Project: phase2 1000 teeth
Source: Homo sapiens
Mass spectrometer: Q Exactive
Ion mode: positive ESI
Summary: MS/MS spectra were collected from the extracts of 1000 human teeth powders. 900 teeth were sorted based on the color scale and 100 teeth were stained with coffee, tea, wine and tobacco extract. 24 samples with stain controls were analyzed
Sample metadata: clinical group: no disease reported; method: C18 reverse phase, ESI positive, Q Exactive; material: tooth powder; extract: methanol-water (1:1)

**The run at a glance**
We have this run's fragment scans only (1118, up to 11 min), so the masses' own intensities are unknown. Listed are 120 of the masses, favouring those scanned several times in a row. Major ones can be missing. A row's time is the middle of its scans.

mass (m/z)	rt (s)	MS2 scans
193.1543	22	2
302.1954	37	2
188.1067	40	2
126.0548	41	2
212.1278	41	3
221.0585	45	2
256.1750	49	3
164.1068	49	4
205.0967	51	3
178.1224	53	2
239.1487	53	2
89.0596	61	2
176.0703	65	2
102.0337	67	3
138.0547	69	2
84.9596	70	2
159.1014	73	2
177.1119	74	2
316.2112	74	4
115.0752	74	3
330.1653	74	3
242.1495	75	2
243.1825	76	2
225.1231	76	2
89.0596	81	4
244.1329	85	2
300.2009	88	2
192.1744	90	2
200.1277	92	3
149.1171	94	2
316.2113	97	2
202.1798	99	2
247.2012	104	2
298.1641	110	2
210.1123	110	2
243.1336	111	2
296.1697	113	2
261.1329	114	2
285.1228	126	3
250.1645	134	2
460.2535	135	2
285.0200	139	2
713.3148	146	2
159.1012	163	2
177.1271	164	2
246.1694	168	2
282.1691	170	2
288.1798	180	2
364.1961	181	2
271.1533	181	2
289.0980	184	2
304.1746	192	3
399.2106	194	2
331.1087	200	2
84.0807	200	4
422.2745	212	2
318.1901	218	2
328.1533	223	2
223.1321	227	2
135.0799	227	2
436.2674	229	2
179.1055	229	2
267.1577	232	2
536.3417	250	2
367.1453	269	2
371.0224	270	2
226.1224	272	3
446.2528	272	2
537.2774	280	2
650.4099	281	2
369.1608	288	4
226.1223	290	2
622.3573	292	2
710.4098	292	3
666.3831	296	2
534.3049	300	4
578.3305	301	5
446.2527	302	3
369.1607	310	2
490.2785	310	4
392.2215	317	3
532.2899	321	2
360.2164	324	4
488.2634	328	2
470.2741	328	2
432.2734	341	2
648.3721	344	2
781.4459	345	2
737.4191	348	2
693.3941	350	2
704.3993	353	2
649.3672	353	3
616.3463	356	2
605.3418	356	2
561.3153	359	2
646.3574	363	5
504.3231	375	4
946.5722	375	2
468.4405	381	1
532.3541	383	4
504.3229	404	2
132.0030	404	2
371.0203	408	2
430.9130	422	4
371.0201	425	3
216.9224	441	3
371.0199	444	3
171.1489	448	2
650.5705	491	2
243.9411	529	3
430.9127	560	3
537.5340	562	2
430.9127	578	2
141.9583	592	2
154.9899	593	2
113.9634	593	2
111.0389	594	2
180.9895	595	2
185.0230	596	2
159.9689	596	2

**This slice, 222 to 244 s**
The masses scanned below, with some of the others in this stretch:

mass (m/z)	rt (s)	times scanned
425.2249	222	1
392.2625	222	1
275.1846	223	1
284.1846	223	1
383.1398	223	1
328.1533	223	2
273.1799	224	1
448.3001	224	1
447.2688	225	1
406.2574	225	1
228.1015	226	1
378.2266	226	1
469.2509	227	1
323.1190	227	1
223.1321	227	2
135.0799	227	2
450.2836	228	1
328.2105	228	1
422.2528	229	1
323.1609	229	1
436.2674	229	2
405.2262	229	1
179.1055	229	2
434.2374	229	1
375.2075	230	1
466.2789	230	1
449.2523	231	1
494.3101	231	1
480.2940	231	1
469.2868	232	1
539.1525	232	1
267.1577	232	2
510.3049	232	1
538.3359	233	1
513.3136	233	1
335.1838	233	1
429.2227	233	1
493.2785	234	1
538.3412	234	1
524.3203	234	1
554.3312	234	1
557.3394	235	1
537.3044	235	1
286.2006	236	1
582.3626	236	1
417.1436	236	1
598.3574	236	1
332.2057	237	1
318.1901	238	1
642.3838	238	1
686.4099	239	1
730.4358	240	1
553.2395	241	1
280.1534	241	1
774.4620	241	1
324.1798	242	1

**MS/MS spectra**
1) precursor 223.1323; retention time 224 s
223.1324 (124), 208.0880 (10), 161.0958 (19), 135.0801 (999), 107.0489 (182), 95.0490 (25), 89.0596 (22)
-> The ion is C13H19O3+. (p = 1.00).
Fragment ions: 223.1324: C13H19O3+ precursor; 135.0801: C9H11O+ (loss of C4H8O2); 107.0489: C7H7O+ (loss of C6H12O2)

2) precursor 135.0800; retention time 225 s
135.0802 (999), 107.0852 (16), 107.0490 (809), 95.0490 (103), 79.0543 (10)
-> The ion is C9H11O+. (p = 1.00). Class: Phenol ethers.
Fragment ions: 135.0802: C9H11O+ precursor; 107.0490: C7H7O+ (loss of C2H4); 95.0490: C6H7O+ (loss of C3H4)

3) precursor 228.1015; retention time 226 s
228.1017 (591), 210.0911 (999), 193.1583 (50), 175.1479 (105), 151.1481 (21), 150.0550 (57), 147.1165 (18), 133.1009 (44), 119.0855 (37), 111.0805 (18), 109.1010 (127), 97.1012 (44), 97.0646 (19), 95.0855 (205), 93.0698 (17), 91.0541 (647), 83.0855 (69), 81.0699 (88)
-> The ion is C14H14NO2+. (p = 0.96).
Fragment ions: 228.1017: C14H14NO2+ precursor; 210.0911: C14H12NO+ (loss of H2O); 150.0550: C8H8NO2+ (loss of C6H6); 91.0541: C7H7+ (loss of C7H7NO2); 81.0699: C6H9+ (loss of C8H5NO2)

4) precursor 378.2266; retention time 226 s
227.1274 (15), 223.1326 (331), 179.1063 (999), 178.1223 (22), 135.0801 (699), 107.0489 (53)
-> The ion is C21H32NO5+. (p = 1.00). Class: Benzene and substituted derivatives.
Fragment ions: 223.1326: C13H19O3+ (loss of C8H13NO2); 179.1063: C11H15O2+ (loss of C10H17NO3); 135.0801: C9H11O+; 107.0489: C7H7O+

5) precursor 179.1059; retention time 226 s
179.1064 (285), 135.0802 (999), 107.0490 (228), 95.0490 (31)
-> The ion is C11H15O2+. (p = 0.99).
Structure candidates for C11H14O2 [M+H]+, most likely first: 3-(4-hydroxyphenyl)-3-methylbutanal, CC(C)(CC=O)c1ccc(O)cc1 21%; 2,4,4-trimethyl-1,3-benzodioxine, CC1Oc2ccccc2C(C)(C)O1 3%; other 76%
Fragment ions: 179.1064: C11H15O2+ precursor; 135.0802: C9H11O+ (loss of C2H4O); 107.0490: C7H7O+ (loss of C4H8O)

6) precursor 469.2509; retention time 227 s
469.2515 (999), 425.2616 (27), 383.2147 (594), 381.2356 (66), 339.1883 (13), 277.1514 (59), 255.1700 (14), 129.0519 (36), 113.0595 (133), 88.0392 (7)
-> Likely formula C21H38N2O8 ([M+Na]+, ion C21H38N2NaO8+). (p = 0.92). Class: Carboxylic acids and derivatives.
Fragment ions: 469.2515: C21H38N2NaO8+ precursor; 425.2616: C20H38N2NaO6+ (loss of CO2); 383.2147: C17H32N2NaO6+ (loss of C4H6O2); 381.2356: C18H34N2NaO5+ (loss of C3H4O3); 277.1514: C13H22N2NaO3+ (loss of C8H16O5); 129.0519: C4H10NaO3+; 113.0595: C6H9O2+

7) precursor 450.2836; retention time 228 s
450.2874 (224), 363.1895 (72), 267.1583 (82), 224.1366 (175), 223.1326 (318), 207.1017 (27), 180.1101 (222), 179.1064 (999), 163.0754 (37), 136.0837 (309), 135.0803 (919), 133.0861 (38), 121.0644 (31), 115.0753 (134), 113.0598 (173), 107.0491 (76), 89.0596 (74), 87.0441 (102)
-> Likely formula C25H36O6 ([M+NH4]+, ion C25H40NO6+). (p = 0.92).
Fragment ions: 450.2874: C25H40NO6+ precursor; 267.1583: C15H23O4+ (loss of C10H17NO2); 223.1326: C13H19O3+; 179.1064: C11H15O2+; 135.0803: C9H11O+; 115.0753: C6H11O2+; 113.0598: C6H9O2+; 107.0491: C7H7O+; 87.0441: C4H7O2+

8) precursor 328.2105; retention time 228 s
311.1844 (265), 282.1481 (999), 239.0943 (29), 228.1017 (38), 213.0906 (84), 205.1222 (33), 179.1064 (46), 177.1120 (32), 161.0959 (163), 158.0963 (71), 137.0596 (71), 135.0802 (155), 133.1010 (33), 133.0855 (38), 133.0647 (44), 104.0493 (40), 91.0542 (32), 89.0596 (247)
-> The ion is C17H30NO5+. This scan alone may not settle the call.

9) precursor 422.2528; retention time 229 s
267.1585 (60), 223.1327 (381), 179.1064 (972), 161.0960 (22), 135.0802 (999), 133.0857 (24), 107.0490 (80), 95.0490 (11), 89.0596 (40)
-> The ion is C23H36NO6+. (p = 1.00). Class: Benzene and substituted derivatives.
Fragment ions: 267.1585: C15H23O4+ (loss of C8H13NO2); 223.1327: C13H19O3+ (loss of C10H17NO3); 179.1064: C11H15O2+; 135.0802: C9H11O+; 107.0490: C7H7O+

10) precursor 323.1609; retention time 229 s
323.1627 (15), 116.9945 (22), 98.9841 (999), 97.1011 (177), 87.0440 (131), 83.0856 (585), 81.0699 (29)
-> Likely formula C14H27O6P ([M+H]+, ion C14H28O6P+). (p = 0.97). Class: Organic phosphoric acids and derivatives.
Structure candidates for C14H27O6P [M+H]+, most likely first: 10-Methacryloyloxydecyl dihydrogen phosphate, C=C(C)C(=O)OCCCCCCCCCCOP(=O)(O)O 46%; 10-phosphonooxydecyl but-2-enoate, CC=CC(=O)OCCCCCCCCCCOP(=O)(O)O 10%; 2-phosphonooxydecyl 2-methylprop-2-enoate, C=C(C)C(=O)OCC(CCCCCCCC)OP(=O)(O)O 3%; other 41%
Fragment ions: 323.1627: C14H28O6P+ precursor; 98.9841: H4O4P+; 97.1011: C7H13+; 87.0440: C4H7O2+; 83.0856: C6H11+

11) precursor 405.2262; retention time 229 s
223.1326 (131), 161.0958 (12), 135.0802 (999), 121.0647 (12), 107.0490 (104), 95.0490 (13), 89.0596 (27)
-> The ion is C23H33O6+. (p = 1.00). Class: Benzene and substituted derivatives.
Fragment ions: 223.1326: C13H19O3+ (loss of C10H14O3); 135.0802: C9H11O+; 107.0490: C7H7O+

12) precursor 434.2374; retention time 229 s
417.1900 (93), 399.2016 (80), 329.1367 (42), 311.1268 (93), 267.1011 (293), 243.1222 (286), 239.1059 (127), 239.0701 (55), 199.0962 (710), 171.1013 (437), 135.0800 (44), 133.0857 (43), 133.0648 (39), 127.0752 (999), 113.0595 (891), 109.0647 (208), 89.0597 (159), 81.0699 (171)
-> Likely formula C20H32O9 ([M+NH4]+, ion C20H36NO9+). (p = 0.90).
Fragment ions: 399.2016: C20H31O8+ (loss of H2O + NH3); 243.1222: C12H19O5+ (loss of C8H17NO4); 199.0962: C10H15O4+; 171.1013: C9H15O3+; 135.0800: C9H11O+; 133.0857: C6H13O3+; 127.0752: C7H11O2+; 113.0595: C6H9O2+; 109.0647: C7H9O+; 89.0597: C4H9O2+; 81.0699: C6H9+

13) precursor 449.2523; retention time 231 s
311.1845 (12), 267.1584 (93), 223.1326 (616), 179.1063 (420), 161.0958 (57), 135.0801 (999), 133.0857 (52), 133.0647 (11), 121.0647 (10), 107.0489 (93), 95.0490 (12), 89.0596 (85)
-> Likely formula C25H36O7 ([M+H]+, ion C25H37O7+). (p = 0.98). Class: Benzene and substituted derivatives.
Structure candidates for C25H36O7 [M+H]+, most likely first: CC(C)(c1ccc(OCCOCCO)cc1)c1ccc(OCCOCCOCCO)cc1 (in silico) 14%; CC(C)(c1ccc(OCCOCCO)cc1)c1ccc(OCCOCCO)c(CCO)c1 7%; CC(C)(c1ccc(OCCO)cc1)c1ccc(OCCOCCOCCOCCO)cc1 (in silico) 5%; other 74%
Fragment ions: 267.1584: C15H23O4+ (loss of C10H14O3); 223.1326: C13H19O3+; 179.1063: C11H15O2+; 161.0958: C11H13O+; 135.0801: C9H11O+; 107.0489: C7H7O+

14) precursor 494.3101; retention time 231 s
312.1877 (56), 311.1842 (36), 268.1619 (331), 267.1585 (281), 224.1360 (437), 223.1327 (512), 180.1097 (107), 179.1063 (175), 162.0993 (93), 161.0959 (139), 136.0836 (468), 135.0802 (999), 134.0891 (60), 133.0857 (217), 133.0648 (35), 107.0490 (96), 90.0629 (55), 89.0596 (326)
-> Likely formula C27H40O7 ([M+NH4]+, ion C27H44NO7+). (p = 0.95).
Fragment ions: 267.1585: C15H23O4+; 223.1327: C13H19O3+; 179.1063: C11H15O2+; 161.0959: C11H13O+; 135.0802: C9H11O+; 107.0490: C7H7O+

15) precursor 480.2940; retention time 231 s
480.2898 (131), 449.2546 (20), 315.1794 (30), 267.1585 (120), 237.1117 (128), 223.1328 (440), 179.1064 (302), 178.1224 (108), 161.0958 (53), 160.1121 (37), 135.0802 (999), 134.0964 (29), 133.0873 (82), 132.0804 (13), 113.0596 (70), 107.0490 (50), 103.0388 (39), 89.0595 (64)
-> Likely formula C26H38O7 ([M+NH4]+, ion C26H42NO7+). (p = 0.86).
Fragment ions: 480.2898: C26H42NO7+ precursor; 267.1585: C15H23O4+; 237.1117: C13H17O4+; 223.1328: C13H19O3+; 179.1064: C11H15O2+; 178.1224: C11H16NO+; 161.0958: C11H13O+; 135.0802: C9H11O+; 113.0596: C6H9O2+; 107.0490: C7H7O+

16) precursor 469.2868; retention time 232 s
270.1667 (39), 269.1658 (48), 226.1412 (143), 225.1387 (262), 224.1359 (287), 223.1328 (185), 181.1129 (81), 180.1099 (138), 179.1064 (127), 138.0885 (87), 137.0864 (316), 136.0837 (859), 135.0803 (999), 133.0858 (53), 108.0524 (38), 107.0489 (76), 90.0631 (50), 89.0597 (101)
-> By mass alone: 135.0803 C9H11O+, 133.0858 C6H13O3+, 107.0489 C7H7O+, 89.0597 C4H9O2+.

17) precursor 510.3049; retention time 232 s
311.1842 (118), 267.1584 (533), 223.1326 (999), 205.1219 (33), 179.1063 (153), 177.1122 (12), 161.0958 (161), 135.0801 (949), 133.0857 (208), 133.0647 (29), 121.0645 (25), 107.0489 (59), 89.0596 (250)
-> The ion is C27H44NO8+. (p = 0.98). Class: Benzene and substituted derivatives.
Fragment ions: 311.1842: C17H27O5+ (loss of C10H17NO3); 267.1584: C15H23O4+; 223.1326: C13H19O3+; 179.1063: C11H15O2+; 161.0958: C11H13O+; 135.0801: C9H11O+; 107.0489: C7H7O+

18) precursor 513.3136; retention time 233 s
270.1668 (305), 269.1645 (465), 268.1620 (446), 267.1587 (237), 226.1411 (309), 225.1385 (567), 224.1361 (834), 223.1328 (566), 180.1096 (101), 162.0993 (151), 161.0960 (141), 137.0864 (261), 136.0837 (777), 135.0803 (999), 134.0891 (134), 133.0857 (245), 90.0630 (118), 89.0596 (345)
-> By mass alone: 135.0803 C9H11O+, 133.0857 C6H13O3+, 89.0596 C4H9O2+.

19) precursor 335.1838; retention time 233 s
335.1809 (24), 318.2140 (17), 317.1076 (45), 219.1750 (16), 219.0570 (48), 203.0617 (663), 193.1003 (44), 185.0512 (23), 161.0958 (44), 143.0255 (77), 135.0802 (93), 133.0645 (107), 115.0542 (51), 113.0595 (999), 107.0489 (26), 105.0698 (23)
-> By mass alone: 135.0802 C9H11O+, 115.0542 C9H7+, 113.0595 C6H9O2+.

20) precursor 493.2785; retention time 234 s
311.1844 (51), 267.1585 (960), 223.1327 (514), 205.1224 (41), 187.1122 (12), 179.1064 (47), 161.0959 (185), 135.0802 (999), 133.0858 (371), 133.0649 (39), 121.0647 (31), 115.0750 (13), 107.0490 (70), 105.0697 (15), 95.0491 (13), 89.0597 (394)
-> The ion is C27H41O8+. (p = 0.99). Class: Benzene and substituted derivatives.
Fragment ions: 311.1844: C17H27O5+ (loss of C10H14O3); 267.1585: C15H23O4+; 223.1327: C13H19O3+; 205.1224: C13H17O2+; 179.1064: C11H15O2+; 161.0959: C11H13O+; 135.0802: C9H11O+; 107.0490: C7H7O+

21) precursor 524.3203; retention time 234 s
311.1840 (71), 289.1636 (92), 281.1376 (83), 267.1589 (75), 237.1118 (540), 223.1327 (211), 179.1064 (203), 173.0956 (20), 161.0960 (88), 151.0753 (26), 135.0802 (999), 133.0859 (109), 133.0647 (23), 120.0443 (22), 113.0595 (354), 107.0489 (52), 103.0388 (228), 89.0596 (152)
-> Ion formula probably C28H46NO8+. (p = 0.83).
Fragment ions: 311.1840: C17H27O5+; 289.1636: C14H25O6+; 281.1376: C15H21O5+; 267.1589: C15H23O4+; 237.1118: C13H17O4+; 223.1327: C13H19O3+; 179.1064: C11H15O2+; 161.0960: C11H13O+; 135.0802: C9H11O+; 113.0595: C6H9O2+; 107.0489: C7H7O+; 103.0388: C4H7O3+

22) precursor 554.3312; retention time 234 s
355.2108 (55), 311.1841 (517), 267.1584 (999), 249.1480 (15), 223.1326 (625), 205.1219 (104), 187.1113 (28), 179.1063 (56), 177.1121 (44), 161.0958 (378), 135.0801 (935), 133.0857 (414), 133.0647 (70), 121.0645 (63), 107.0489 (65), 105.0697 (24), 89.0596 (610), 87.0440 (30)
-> Likely formula C29H44O9 ([M+NH4]+, ion C29H48NO9+). (p = 0.98). Class: Benzene and substituted derivatives.
Structure candidates for C29H44O9 [M+NH4]+, most likely first: CC(C)(c1ccc(OCCOCCOCCO)cc1)c1ccc(OCCOCCOCCOCCO)cc1 (in silico) 16%; CC(C)(c1ccc(OCCOCCOCCO)cc1)c1ccc(OCCOCCOCCO)c(CCO)c1 6%; other 78%
Fragment ions: 355.2108: C19H31O6+ (loss of C10H17NO3); 311.1841: C17H27O5+; 267.1584: C15H23O4+; 223.1326: C13H19O3+; 205.1219: C13H17O2+; 179.1063: C11H15O2+; 177.1121: C8H17O4+; 161.0958: C11H13O+; 135.0801: C9H11O+; 133.0857: C6H13O3+; 133.0647: C9H9O+; 121.0645: C8H9O+; 107.0489: C7H7O+; 89.0596: C4H9O2+

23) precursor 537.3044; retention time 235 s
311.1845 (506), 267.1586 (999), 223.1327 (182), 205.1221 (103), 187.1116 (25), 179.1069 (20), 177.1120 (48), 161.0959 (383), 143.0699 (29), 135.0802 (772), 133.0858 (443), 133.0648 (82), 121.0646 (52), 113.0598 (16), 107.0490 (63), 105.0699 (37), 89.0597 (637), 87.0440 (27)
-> Elutes with scan 22, and the two masses fit one molecule, C29H44O9, as [M+NH4]+ there and [M+H]+ here. So this ion is probably C29H45O9+.
Structure candidates for C29H44O9 [M+H]+, most likely first: CC(C)(c1ccc(OCCOCCOCCO)cc1)c1ccc(OCCOCCOCCOCCO)cc1 (in silico) 19%; CC(C)(c1ccc(OCCOCCOCCO)cc1)c1ccc(OCCOCCOCCO)c(CCO)c1 7%; other 74%
Fragment ions: 311.1845: C17H27O5+; 267.1586: C15H23O4+; 223.1327: C13H19O3+; 205.1221: C13H17O2+; 177.1120: C8H17O4+; 161.0959: C11H13O+; 135.0802: C9H11O+; 133.0858: C6H13O3+; 133.0648: C9H9O+; 121.0646: C8H9O+; 107.0490: C7H7O+; 89.0597: C4H9O2+

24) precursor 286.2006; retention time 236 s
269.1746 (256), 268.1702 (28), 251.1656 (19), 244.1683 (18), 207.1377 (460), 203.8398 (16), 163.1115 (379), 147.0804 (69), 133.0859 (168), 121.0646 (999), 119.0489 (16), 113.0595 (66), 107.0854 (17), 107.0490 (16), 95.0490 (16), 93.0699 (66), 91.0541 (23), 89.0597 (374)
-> The ion is C15H28NO4+. (p = 1.00).
Fragment ions: 269.1746: C15H25O4+ (loss of NH3); 207.1377: C13H19O2+; 147.0804: C10H11O+; 121.0646: C8H9O+; 113.0595: C6H9O2+ (loss of C9H19NO2); 93.0699: C7H9+ (loss of C8H19NO4)

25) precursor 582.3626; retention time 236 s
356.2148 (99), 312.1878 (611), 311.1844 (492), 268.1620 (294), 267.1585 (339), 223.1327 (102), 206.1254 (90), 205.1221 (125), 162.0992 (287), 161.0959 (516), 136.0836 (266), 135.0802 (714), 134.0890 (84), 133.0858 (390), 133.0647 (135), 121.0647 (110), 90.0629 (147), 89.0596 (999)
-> Likely formula C31H48O9 ([M+NH4]+, ion C31H52NO9+). (p = 0.98).
Fragment ions: 312.1878: C24H24+•; 311.1844: C17H27O5+; 267.1585: C15H23O4+; 223.1327: C13H19O3+; 205.1221: C13H17O2+; 161.0959: C11H13O+; 135.0802: C9H11O+; 133.0647: C9H9O+; 121.0647: C8H9O+

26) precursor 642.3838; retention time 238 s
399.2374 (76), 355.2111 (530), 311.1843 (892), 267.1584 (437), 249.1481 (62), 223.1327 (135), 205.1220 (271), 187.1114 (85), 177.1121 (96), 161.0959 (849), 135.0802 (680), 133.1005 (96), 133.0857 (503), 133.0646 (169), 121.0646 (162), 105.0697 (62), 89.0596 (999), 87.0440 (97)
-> Likely formula C33H52O11 ([M+NH4]+, ion C33H56NO11+). (p = 0.94).
Structure candidates for C33H52O11 [M+NH4]+, most likely first: CC(C)(c1ccc(OCCOCCOCCOCCO)cc1)c1ccc(OCCOCCOCCOCCOCCO)cc1 (in silico) 19%; other 81%
Fragment ions: 399.2374: C21H35O7+; 355.2111: C19H31O6+; 311.1843: C17H27O5+; 267.1584: C15H23O4+; 249.1481: C15H21O3+; 223.1327: C13H19O3+; 205.1220: C13H17O2+; 187.1114: C13H15O+; 177.1121: C8H17O4+; 161.0959: C11H13O+; 135.0802: C9H11O+; 133.1005: C10H13+; 133.0857: C6H13O3+; 133.0646: C9H9O+; 121.0646: C8H9O+; 105.0697: C8H9+; 89.0596: C4H9O2+; 87.0440: C4H7O2+

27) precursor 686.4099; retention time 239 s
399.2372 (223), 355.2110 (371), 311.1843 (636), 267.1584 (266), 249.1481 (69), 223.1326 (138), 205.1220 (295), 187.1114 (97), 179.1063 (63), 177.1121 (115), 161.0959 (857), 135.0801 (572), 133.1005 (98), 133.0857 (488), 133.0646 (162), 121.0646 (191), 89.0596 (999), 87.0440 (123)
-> Likely formula C35H56O12 ([M+NH4]+, ion C35H60NO12+). (p = 0.96).
Structure candidates for C35H56O12 [M+NH4]+, most likely first: CC(C)(c1ccc(OCCOCCOCCOCCOCCO)cc1)c1ccc(OCCOCCOCCOCCOCCO)cc1 18%; CC(C)(c1ccc(OCCOCCOCCOCCO)cc1)c1ccc(OCCOCCOCCOCCOCCOCCO)cc1 (in silico) 7%; other 75%
Fragment ions: 399.2372: C21H35O7+; 355.2110: C19H31O6+; 311.1843: C17H27O5+; 267.1584: C15H23O4+; 249.1481: C15H21O3+; 223.1326: C13H19O3+; 205.1220: C13H17O2+; 187.1114: C13H15O+; 179.1063: C11H15O2+; 177.1121: C8H17O4+; 161.0959: C11H13O+; 135.0801: C9H11O+; 133.1005: C10H13+; 133.0857: C6H13O3+; 133.0646: C9H9O+; 121.0646: C8H9O+; 89.0596: C4H9O2+; 87.0440: C4H7O2+

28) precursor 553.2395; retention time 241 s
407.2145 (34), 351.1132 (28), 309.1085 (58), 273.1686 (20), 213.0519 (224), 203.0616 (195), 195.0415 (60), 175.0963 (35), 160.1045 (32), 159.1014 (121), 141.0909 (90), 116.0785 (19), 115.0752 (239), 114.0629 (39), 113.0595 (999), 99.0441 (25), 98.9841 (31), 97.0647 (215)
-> Ion formula probably C29H38NaO9+. (p = 0.60).
Fragment ions: 309.1085: C17H18NaO4+; 213.0519: C11H10NaO3+; 195.0415: C11H8NaO2+; 159.1014: C8H15O3+; 141.0909: C8H13O2+; 115.0752: C6H11O2+; 113.0595: C6H9O2+; 97.0647: C6H9O+

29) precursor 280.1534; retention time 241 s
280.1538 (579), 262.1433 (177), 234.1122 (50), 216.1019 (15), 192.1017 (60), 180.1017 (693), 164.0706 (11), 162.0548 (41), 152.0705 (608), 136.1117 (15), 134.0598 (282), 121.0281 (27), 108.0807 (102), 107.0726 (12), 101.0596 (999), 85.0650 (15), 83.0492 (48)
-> The ion is C15H22NO4+. (p = 0.99). Class: Benzene and substituted derivatives.
Fragment ions: 280.1538: C15H22NO4+ precursor; 262.1433: C15H20NO3+ (loss of H2O); 234.1122: C13H16NO3+ (loss of C2H6O); 192.1017: C11H14NO2+ (loss of C4H8O2); 180.1017: C10H14NO2+ (loss of C5H8O2); 162.0548: C9H8NO2+ (loss of C6H14O2); 152.0705: C8H10NO2+ (loss of C7H12O2); 134.0598: C8H8NO+ (loss of C7H14O3); 108.0807: C7H10N+ (loss of C8H12O4); 101.0596: C5H9O2+ (loss of C10H13NO2); 83.0492: C5H7O+ (loss of C10H15NO3)

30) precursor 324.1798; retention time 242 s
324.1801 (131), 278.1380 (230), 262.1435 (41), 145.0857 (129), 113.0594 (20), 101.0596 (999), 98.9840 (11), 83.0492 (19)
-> The ion is C17H26NO5+. (p = 0.99).
Fragment ions: 324.1801: C17H26NO5+ precursor; 278.1380: C15H20NO4+ (loss of C2H6O); 262.1435: C15H20NO3+ (loss of C2H6O2); 145.0857: C7H13O3+ (loss of C10H13NO2); 101.0596: C5H9O2+

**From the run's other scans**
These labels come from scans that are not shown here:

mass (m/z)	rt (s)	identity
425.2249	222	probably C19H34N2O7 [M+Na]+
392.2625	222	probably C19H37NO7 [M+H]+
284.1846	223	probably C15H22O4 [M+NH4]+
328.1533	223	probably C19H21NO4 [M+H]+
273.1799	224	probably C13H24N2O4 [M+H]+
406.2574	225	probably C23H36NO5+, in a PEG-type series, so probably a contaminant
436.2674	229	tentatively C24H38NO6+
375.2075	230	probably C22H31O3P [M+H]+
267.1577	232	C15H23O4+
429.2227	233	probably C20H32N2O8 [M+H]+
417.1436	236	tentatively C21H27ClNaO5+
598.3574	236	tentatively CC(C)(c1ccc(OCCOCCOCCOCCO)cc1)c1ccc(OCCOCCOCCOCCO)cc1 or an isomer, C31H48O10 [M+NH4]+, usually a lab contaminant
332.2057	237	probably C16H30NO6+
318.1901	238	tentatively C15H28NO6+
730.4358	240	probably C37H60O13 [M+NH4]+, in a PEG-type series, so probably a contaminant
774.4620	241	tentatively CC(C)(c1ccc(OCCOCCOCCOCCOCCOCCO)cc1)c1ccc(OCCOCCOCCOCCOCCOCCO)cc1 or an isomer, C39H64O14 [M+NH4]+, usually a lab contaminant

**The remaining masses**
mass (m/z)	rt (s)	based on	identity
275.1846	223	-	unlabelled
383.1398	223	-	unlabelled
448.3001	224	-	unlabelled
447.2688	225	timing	probably [M+H]+ of the molecule that gives 469.2509 (C21H38N2O8)
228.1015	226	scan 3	C14H14NO2+
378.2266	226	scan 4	C21H32NO5+, in a PEG-type series, so probably a contaminant
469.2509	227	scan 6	probably C21H38N2O8 [M+Na]+
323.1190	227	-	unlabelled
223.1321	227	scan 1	C13H19O3+
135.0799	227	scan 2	C9H11O+
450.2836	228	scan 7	probably C25H36O6 [M+NH4]+, in a PEG-type series, so probably a contaminant
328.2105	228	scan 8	probably C17H30NO5+
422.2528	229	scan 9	C23H36NO6+, in a PEG-type series, so probably a contaminant
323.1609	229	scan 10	probably C14H27O6P [M+H]+
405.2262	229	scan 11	C23H33O6+
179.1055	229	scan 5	C11H15O2+
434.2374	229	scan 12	probably C20H32O9 [M+NH4]+
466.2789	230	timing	probably [M+NH4]+ of the molecule that gives 449.2523 (C25H36O7)
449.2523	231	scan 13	probably C25H36O7 [M+H]+
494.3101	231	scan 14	probably C27H40O7 [M+NH4]+, in a PEG-type series, so probably a contaminant
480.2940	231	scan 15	probably C26H38O7 [M+NH4]+
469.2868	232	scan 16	unlabelled
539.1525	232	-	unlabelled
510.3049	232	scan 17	C27H44NO8+, in a PEG-type series, so probably a contaminant
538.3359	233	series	probably an ethoxylated polymer, in a series with steps of C2H4O
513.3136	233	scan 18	unlabelled
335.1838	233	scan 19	unlabelled
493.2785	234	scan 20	C27H41O8+
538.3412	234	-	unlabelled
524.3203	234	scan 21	tentatively C28H46NO8+
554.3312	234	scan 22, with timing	probably [M+NH4]+ of the molecule that gives 537.3044 (C29H44O9)
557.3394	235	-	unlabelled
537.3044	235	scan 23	probably C29H44O9 [M+H]+
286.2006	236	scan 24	C15H28NO4+
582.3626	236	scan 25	probably C31H48O9 [M+NH4]+, in a PEG-type series, so probably a contaminant
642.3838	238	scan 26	probably C33H52O11 [M+NH4]+, in a PEG-type series, so probably a contaminant
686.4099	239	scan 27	probably C35H56O12 [M+NH4]+, in a PEG-type series, so probably a contaminant
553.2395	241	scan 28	tentatively C29H38NaO9+
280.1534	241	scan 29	C15H22NO4+
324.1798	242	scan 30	C17H26NO5+

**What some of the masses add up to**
- At 227 s, 2 masses probably come from one molecule, C21H38N2O8: 469.2509 [M+Na]+ and 447.2688 [M+H]+.
- At 231 s, 2 masses probably come from one molecule, C25H36O7: 449.2523 [M+H]+ and 466.2789 [M+NH4]+.
- At 235 s, 2 masses probably come from one molecule, C29H44O9: 537.3044 [M+H]+ and 554.3312 [M+NH4]+.